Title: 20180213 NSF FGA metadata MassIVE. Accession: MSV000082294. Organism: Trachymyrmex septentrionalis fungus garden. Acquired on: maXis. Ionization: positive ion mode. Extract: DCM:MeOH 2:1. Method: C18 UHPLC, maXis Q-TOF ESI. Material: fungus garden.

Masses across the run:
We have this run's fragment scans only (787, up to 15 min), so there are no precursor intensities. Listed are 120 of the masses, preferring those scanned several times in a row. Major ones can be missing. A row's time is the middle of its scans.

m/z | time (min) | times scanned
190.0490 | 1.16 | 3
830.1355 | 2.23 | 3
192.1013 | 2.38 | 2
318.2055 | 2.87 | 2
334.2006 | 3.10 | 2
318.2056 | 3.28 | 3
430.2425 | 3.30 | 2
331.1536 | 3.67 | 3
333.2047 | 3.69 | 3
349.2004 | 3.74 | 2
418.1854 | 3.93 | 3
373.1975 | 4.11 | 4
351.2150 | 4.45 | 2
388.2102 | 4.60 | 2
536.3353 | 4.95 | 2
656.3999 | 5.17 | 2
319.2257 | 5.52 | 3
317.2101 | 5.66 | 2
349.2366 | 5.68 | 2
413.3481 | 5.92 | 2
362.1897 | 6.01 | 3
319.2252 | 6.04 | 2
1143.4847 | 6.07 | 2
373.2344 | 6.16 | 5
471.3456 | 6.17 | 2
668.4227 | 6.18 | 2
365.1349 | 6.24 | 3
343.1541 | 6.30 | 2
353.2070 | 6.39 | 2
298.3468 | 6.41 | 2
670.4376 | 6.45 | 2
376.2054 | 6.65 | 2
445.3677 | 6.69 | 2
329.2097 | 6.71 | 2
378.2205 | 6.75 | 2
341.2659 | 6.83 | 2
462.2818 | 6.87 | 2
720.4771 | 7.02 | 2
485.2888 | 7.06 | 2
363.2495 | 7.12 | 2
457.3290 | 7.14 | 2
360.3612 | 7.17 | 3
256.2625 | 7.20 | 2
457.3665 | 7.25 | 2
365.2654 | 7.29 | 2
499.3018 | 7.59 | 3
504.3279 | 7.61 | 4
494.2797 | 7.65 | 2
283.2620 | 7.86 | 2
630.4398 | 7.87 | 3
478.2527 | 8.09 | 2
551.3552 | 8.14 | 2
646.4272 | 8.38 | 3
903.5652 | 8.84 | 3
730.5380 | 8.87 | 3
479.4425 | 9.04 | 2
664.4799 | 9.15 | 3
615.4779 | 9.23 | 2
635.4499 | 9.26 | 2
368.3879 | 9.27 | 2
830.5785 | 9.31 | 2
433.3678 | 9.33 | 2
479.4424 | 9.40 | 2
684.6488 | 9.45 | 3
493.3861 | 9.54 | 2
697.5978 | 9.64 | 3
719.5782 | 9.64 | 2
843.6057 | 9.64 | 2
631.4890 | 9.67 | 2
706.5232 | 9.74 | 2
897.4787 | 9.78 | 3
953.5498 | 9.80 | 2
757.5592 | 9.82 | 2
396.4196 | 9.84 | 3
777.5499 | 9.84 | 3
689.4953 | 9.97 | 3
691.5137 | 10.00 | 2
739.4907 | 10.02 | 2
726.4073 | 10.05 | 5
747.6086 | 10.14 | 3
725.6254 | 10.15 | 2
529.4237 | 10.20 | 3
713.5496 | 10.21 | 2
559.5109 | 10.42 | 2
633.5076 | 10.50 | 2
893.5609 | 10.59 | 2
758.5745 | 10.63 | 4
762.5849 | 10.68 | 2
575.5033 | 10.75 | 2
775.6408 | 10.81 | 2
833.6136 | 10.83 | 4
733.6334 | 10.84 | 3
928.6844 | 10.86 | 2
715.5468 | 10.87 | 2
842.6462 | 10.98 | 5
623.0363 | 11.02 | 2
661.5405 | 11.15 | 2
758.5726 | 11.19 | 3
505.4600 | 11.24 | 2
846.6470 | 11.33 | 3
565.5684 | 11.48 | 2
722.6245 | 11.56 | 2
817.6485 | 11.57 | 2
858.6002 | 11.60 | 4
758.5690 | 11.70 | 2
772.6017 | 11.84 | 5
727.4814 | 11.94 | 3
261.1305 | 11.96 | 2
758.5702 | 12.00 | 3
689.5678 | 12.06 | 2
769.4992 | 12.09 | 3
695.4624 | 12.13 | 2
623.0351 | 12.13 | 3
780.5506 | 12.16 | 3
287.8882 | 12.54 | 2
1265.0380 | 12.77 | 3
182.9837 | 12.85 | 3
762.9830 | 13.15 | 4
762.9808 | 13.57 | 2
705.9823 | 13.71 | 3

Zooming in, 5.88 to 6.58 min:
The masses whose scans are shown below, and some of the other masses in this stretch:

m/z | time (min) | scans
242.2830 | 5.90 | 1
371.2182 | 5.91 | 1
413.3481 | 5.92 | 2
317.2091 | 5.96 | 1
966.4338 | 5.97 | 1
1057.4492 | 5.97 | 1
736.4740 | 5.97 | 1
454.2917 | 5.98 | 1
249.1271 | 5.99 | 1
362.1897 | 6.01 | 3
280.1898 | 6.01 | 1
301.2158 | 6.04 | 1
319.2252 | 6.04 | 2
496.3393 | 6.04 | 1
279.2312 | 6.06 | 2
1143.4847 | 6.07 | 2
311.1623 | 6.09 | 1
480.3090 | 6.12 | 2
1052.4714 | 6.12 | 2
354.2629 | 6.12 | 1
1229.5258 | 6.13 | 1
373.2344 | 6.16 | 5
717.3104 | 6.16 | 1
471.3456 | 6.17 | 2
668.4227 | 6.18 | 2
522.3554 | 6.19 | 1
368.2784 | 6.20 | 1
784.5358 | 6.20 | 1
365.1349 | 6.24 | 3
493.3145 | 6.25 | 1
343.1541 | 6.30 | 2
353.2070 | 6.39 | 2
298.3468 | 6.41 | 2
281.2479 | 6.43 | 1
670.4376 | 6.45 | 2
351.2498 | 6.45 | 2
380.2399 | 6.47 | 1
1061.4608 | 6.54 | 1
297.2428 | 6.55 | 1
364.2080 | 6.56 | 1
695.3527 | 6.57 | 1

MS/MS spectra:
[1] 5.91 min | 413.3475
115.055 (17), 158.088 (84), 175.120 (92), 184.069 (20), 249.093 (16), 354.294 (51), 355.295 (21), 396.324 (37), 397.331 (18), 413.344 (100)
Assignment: Likely formula C22H44N4O3 ([M+H]+, ion C22H45N4O3+).

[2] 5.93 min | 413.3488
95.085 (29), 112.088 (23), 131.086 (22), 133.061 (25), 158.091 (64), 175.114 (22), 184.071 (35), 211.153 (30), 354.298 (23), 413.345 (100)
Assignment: Small ions: 131.086 C10H11+.

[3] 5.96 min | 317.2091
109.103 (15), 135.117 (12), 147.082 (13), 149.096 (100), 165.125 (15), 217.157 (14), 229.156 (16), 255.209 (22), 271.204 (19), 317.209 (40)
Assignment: Likely formula C20H28O3 ([M+H]+, ion C20H29O3+). Confidence 0.87.
Chance of each structure for C20H28O3 [M+H]+:
- CC(C)C1=CC2=CCC3C(C)(C(=O)O)CCCC3(C)C2CC1=O: 16%
- CC(C)C1C=CC2=C(CCC3C(C)(C(=O)O)CCCC23C)C1=O: 7%
- something else: 77%
Peaks:
- 135.117 = C10H15+
- 149.096 = C10H13O+
- 217.157 = C15H21O+
- 255.209 = C19H27+ (loss of CH2O3)
- 271.204 = C19H27O+ (loss of CH2O2)
- 317.209 = precursor

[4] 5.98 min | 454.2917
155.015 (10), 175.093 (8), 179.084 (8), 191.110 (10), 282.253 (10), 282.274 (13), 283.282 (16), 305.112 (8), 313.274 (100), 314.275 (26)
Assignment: lysophosphatidylethanolamine; LPE 16:0; C21H44NO7P; [M+H]+.
Peaks:
- 313.274 = C19H37O3+

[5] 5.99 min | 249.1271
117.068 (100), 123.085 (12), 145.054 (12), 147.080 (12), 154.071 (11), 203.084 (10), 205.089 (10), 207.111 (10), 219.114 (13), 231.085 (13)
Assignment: Ion formula probably C18H17O+. Some main peaks are unassigned, so the spectrum may be mixed.

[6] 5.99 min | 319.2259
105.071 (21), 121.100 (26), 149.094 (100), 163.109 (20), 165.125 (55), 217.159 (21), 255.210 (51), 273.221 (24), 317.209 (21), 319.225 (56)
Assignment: [M+H]+ of C20H30O3; best candidate, uncertain: Steviol, C=C1CC23CCC4C(C)(C(=O)O)CCCC4(C)C2CCC1(O)C3. Confidence 0.59.
Chance of each structure for C20H30O3 [M+H]+:
- Steviol, C=C1CC23CCC4C(C)(C(=O)O)CCCC4(C)C2CCC1(O)C3: 59%
- Isosteviol, CC12CCC3C(CCC4C(C)(C(=O)O)CCCC34C)(CC1=O)C2: 19%
- C=CC1(C)CCC2C(=C(O)CC3C(C)(C(=O)O)CCCC23C)C1: 4%
- CC(C)C1=CC2=C(O)CC3C(C)(C(=O)O)CCCC3(C)C2CC1: 3%
- C=C1C(=O)C2(C)CCC3C(C)(C(=O)O)CCCC3(C)C2CC1C: 3%
- something else: 12%
Peaks:
- 121.100 = C9H13+
- 149.094 = C10H13O+
- 217.159 = C15H21O+
- 255.210 = C19H27+ (loss of CH2O2 + H2O)
- 273.221 = C19H29O+ (loss of CH2O2)
- 319.225 = precursor

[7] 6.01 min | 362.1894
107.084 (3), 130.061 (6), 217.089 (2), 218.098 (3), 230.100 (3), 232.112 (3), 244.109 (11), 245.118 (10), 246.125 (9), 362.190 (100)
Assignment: Unknown.

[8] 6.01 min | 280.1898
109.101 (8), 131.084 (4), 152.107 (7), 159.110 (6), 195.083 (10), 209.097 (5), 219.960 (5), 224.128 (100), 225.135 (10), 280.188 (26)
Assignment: Likely formula C16H25NO3 ([M+H]+, ion C16H26NO3+). Confidence 0.92.
Peaks:
- 109.101 = C8H13+
- 131.084 = C10H11+
- 152.107 = C9H14NO+
- 224.128 = C12H18NO3+ (loss of C4H8)
- 280.188 = precursor

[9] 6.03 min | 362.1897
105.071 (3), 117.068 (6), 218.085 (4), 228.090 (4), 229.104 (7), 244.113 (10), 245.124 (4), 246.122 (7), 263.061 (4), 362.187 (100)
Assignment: Small ions: 105.071 C8H9+. Formula candidates: C19H28N3O2S+, score 0.10.

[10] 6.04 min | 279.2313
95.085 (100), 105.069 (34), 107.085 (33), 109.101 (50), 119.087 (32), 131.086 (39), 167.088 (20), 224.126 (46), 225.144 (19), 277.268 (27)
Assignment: The ion is C18H31O2+. Some main peaks are unassigned, so the spectrum may be mixed.

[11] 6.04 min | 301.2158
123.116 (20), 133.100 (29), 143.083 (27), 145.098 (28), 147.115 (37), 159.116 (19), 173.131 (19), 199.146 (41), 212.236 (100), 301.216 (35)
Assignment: The ion is C20H29O2+. Some main peaks are unassigned, so the spectrum may be mixed.

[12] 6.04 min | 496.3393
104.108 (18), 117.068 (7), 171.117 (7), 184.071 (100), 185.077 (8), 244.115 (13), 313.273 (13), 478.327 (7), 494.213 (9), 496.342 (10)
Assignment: The ion is C24H51NO7P+. Confidence 1.00. Likely class: Glycerophospholipids.
Peaks:
- 117.068 = C9H9+
- 171.117 = C13H15+
- 313.273 = C19H37O3+
- 478.327 = C24H49NO6P+ (loss of H2O)
- 496.342 = precursor

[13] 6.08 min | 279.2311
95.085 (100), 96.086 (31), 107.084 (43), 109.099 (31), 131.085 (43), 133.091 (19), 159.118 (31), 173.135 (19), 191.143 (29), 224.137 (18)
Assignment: The ion is C18H31O2+. Some main peaks are unassigned, so the spectrum may be mixed.

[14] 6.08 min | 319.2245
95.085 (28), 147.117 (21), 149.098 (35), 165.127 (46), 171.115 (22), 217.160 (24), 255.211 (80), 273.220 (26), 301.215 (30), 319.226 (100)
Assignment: The ion is C20H31O3+. Confidence 1.00.
Peaks:
- 95.085 = C7H11+
- 147.117 = C11H15+
- 165.127 = C11H17O+
- 217.160 = C15H21O+
- 255.211 = C19H27+ (loss of CH2O2 + H2O)
- 273.220 = C19H29O+ (loss of CH2O2)
- 301.215 = C20H29O2+ (loss of H2O)
- 319.226 = precursor

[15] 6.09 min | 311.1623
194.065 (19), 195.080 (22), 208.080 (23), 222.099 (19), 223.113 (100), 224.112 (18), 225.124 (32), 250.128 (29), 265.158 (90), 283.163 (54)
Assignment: Ion formula probably C20H23O3+. Some main peaks are unassigned, so the spectrum may be mixed.

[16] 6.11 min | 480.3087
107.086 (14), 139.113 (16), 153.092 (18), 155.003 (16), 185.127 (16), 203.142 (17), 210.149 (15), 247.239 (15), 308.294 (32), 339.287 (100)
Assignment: lysophosphatidylethanolamine; LPE 18:1; C23H46NO7P; [M+H]+.
Peaks:
- 107.086 = C8H11+
- 203.142 = C14H19O+
- 210.149 = C12H20NO2+
- 308.294 = C20H38NO+
- 339.287 = C21H39O3+

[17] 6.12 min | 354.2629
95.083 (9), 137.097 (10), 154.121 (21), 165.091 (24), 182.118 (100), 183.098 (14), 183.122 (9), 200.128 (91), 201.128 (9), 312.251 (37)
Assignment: The ion is C20H36NO4+. Confidence 1.00.
Peaks:
- 137.097 = C9H13O+
- 154.121 = C9H16NO+
- 165.091 = C10H13O2+
- 182.118 = C10H16NO2+
- 200.128 = C10H18NO3+
- 312.251 = C18H34NO3+ (loss of C2H2O)

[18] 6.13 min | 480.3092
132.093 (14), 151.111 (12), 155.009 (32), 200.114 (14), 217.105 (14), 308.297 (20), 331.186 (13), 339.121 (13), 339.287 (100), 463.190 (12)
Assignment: [M+H]+ of LPE 18:1, C23H46NO7P (rule-based lipid annotation).
Peaks:
- 151.111 = C10H15O+
- 155.009 = C3H8O5P+
- 308.297 = C20H38NO+
- 331.186 = C13H32O7P+
- 339.287 = C21H39O3+

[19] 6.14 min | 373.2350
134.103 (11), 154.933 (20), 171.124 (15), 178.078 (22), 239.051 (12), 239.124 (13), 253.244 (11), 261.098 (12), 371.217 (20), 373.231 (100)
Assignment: Ion formula probably C21H34NaO4+. This ion alone may not settle the call.

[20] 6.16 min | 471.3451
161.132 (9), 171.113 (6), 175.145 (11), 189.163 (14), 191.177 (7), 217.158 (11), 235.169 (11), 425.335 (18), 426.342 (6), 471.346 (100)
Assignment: The ion is C30H47O4+.

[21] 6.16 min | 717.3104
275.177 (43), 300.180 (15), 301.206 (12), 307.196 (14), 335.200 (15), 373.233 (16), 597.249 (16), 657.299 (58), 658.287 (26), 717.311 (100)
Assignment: Formula candidates: C39H49N4O5S2+, score 0.09.

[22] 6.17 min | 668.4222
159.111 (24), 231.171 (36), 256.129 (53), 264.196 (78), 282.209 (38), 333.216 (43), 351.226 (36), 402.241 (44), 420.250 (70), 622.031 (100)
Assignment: Ion formula probably C33H58N5O9+. Confidence 0.57.
Chance of each structure for C33H57N5O9 [M+H]+:
- Stephensiolide F, CCCCCCC=CCCCC(=O)NC1C(=O)NC(CO)C(=O)NC(CO)C(=O)NC(C(C)C)C(=O)NC(C(C)CC)C(=O)OC1C: 38%
- something else: 62%
Peaks:
- 231.171 = C11H23N2O3+
- 256.129 = C11H18N3O4+
- 264.196 = C16H26NO2+
- 333.216 = C19H29N2O3+
- 351.226 = C19H31N2O4+
- 402.241 = C15H36N3O9+
- 420.250 = C22H34N3O5+

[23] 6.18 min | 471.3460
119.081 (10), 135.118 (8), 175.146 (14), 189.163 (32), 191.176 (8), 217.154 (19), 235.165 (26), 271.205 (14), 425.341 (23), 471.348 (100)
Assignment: Likely formula C30H46O4 ([M+H]+, ion C30H47O4+).

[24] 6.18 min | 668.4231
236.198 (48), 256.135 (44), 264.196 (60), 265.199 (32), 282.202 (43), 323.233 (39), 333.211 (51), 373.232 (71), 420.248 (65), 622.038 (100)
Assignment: Ion formula probably C33H58N5O9+. Confidence 0.51.
Chance of each structure for C33H57N5O9 [M+H]+:
- Stephensiolide F, CCCCCCC=CCCCC(=O)NC1C(=O)NC(CO)C(=O)NC(CO)C(=O)NC(C(C)C)C(=O)NC(C(C)CC)C(=O)OC1C: 29%
- something else: 71%
Peaks:
- 264.196 = C16H26NO2+
- 265.199 = C13H29O5+
- 282.202 = C11H28N3O5+
- 323.233 = C18H31N2O3+
- 333.211 = C14H29N4O5+
- 420.248 = C22H34N3O5+

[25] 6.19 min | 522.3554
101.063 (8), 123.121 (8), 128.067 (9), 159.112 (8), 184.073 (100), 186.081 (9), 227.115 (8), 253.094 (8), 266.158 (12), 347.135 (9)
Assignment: lysophosphatidylcholine; LPC 18:1; C26H52NO7P; [M+H]+.
Peaks:
- 184.073 = C5H15NO4P+

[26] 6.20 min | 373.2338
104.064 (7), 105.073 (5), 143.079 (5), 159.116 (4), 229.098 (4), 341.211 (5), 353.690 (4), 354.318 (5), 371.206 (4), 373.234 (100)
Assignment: Ion formula probably C21H34NaO4+.

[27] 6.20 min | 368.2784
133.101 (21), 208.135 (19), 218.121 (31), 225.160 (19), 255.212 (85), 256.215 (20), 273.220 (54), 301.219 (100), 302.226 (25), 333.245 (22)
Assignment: The ion is C21H38NO4+.

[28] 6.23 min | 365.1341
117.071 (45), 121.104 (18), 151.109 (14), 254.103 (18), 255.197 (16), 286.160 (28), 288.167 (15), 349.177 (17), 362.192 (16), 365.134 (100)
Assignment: The ion is C20H22NaO5+. This ion alone may not settle the call.

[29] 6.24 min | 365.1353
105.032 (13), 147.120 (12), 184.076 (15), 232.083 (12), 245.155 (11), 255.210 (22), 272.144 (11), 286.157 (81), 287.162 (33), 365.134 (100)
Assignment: Likely Di(propylene glycol) dibenzoate, CC(COCC(C)OC(=O)c1ccccc1)OC(=O)c1ccccc1 (C20H22O5, [M+Na]+). This ion alone may not settle the call. Confidence 0.71.
Peaks:
- 245.155 = C16H21O2+
- 365.134 = precursor

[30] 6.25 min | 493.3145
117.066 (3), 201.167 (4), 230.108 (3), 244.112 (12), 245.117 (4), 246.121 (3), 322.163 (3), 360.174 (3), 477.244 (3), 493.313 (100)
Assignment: Unknown.

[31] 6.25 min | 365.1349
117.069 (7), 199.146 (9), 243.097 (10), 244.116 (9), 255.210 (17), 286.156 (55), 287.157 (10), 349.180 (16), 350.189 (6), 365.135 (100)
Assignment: Ion formula probably C20H22NaO5+. Confidence 0.57.
Peaks:
- 117.069 = C9H9+
- 243.097 = C13H16NaO3+
- 365.135 = precursor

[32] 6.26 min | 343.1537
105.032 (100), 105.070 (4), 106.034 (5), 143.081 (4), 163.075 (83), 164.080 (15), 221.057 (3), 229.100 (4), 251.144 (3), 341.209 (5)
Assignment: Comes out with scan 29, and the two masses fit one molecule, C20H22O5, as [M+Na]+ there and [M+H]+ here. Likely Di(propylene glycol) dibenzoate, CC(COCC(C)OC(=O)c1ccccc1)OC(=O)c1ccccc1 (C20H22O5, [M+H]+). A better scan would help confirm this. Confidence 0.72.
Chance of each structure for C20H22O5 [M+H]+:
- Di(propylene glycol) dibenzoate, CC(COCC(C)OC(=O)c1ccccc1)OC(=O)c1ccccc1: 72%
- 2-(2-benzoyloxypropoxy)propyl benzoate, CC(COC(=O)c1ccccc1)OCC(C)OC(=O)c1ccccc1: 8%
- 3-(2-benzoyloxypropoxy)propyl benzoate, CC(COCCCOC(=O)c1ccccc1)OC(=O)c1ccccc1: 5%
- 3-(3-benzoyloxypropoxy)propyl benzoate, O=C(OCCCOCCCOC(=O)c1ccccc1)c1ccccc1: 3%
- something else: 12%
Peaks:
- 105.032 = C7H5O+ benzoyl
- 163.075 = C10H11O2+ (*CC(C)OC(=O)c1ccccc1)

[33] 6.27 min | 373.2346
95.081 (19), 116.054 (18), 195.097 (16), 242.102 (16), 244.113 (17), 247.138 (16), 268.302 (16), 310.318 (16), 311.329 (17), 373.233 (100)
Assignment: Ion formula probably C21H34NaO4+. This ion alone may not settle the call. Some main peaks are unassigned, so the spectrum may be mixed.

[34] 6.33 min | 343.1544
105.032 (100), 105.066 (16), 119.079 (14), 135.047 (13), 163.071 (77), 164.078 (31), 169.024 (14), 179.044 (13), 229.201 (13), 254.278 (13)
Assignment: Appears at about the same time as scan 29, and the two masses fit one molecule, C20H22O5, as [M+Na]+ there and [M+H]+ here. So this ion is probably C20H23O5+.

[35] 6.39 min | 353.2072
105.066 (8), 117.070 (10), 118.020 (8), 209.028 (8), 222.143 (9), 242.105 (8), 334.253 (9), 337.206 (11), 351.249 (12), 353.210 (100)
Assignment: Small ions: 117.070 C9H9+.

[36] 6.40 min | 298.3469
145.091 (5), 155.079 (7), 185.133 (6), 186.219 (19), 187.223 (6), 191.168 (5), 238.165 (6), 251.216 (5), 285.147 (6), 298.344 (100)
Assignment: Ion formula probably C20H44N+.

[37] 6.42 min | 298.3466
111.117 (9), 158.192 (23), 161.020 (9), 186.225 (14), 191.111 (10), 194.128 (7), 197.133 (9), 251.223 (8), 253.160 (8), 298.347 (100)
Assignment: Ion formula probably C20H44N+.

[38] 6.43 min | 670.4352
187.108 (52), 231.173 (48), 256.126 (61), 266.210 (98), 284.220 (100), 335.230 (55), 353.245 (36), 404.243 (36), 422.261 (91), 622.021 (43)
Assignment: Likely formula C33H59N5O9 ([M+H]+, ion C33H60N5O9+). Confidence 0.74.
Chance of each structure for C33H59N5O9 [M+H]+:
- Stephensiolide I, CCCCCCCCCCCC(=O)NC1C(=O)NC(CO)C(=O)NC(CO)C(=O)NC(C(C)C)C(=O)NC(C(C)CC)C(=O)OC1C: 38%
- something else: 62%
Peaks:
- 187.108 = C8H15N2O3+
- 231.173 = C16H23O+
- 266.210 = C16H28NO2+
- 404.243 = C23H34NO5+

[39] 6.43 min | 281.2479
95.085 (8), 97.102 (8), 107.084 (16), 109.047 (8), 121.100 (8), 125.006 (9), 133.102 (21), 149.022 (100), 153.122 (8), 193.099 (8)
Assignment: Ion formula probably C18H33O2+. Some main peaks are unassigned, so the spectrum may be mixed.

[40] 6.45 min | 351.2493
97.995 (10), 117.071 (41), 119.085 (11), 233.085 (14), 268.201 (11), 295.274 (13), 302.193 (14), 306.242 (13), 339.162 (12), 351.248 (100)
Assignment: Small ions: 119.085 C9H11+, 117.071 C9H9+.

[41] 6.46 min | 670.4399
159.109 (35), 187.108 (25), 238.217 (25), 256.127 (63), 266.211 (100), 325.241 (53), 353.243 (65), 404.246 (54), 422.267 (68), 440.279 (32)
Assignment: Likely formula C33H59N5O9 ([M+H]+, ion C33H60N5O9+). Confidence 0.74.
Chance of each structure for C33H59N5O9 [M+H]+:
- Stephensiolide I, CCCCCCCCCCCC(=O)NC1C(=O)NC(CO)C(=O)NC(CO)C(=O)NC(C(C)C)C(=O)NC(C(C)CC)C(=O)OC1C: 38%
- something else: 62%
Peaks:
- 187.108 = C8H15N2O3+
- 238.217 = C15H28NO+
- 256.127 = C11H18N3O4+
- 266.211 = C16H28NO2+
- 325.241 = C13H33N4O5+
- 353.243 = C19H33N2O4+
- 404.246 = C17H34N5O6+
- 422.267 = C22H36N3O5+

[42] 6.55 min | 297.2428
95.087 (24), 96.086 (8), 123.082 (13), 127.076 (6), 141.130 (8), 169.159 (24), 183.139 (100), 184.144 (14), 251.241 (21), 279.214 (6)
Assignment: The ion is C18H33O3+. Confidence 0.90.
Peaks:
- 95.087 = C7H11+
- 127.076 = C7H11O2+
- 169.159 = C11H21O+
- 183.139 = C11H19O2+

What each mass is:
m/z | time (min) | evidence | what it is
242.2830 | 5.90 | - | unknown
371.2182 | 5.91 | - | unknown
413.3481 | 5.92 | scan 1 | probably C22H44N4O3 [M+H]+
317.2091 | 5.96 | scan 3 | probably C20H28O3 [M+H]+
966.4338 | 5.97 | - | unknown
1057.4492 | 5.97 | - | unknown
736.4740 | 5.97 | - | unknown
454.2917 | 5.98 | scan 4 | LPE 16:0, C21H44NO7P [M+H]+
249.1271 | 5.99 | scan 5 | tentatively C18H17O+ (the spectrum may be mixed)
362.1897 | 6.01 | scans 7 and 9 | unknown
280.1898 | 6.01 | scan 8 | probably C16H25NO3 [M+H]+
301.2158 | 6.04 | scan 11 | probably C20H29O2+ (the spectrum may be mixed)
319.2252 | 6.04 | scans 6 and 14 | tentatively Steviol, C20H30O3 [M+H]+
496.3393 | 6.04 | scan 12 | C24H51NO7P+
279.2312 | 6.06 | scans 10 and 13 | probably C18H31O2+ (the spectrum may be mixed)
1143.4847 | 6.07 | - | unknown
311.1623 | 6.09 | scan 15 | tentatively C20H23O3+ (the spectrum may be mixed)
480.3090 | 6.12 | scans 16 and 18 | LPE 18:1, C23H46NO7P [M+H]+
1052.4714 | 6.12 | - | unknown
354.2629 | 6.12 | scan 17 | C20H36NO4+
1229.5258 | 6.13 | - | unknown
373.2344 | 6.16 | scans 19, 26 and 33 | tentatively C21H34NaO4+
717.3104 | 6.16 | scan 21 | unknown
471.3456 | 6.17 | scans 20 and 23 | probably C30H46O4 [M+H]+
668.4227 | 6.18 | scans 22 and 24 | tentatively C33H58N5O9+
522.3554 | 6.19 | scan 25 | LPC 18:1, C26H52NO7P [M+H]+
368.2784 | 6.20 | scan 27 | probably C21H38NO4+
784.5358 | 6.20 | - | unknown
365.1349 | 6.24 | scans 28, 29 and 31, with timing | probably [M+Na]+ of the molecule that gives 343.1541 (likely Di(propylene glycol) dibenzoate), usually a lab contaminant
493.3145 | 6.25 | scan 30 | unknown
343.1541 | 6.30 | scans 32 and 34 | likely Di(propylene glycol) dibenzoate, C20H22O5 [M+H]+, usually a lab contaminant
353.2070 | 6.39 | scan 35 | unknown
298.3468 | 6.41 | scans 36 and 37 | tentatively C20H44N+
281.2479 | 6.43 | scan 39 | tentatively C18H33O2+ (the spectrum may be mixed)
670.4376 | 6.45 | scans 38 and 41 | probably C33H59N5O9 [M+H]+
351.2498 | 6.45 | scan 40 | unknown
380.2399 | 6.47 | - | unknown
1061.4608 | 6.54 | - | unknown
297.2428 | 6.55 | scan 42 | C18H33O3+
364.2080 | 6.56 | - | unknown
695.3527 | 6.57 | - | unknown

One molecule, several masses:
- At 6.30 min, 2 masses probably come from one molecule, likely Di(propylene glycol) dibenzoate (C20H22O5), usually a lab contaminant: 343.1541 [M+H]+ and 365.1349 [M+Na]+.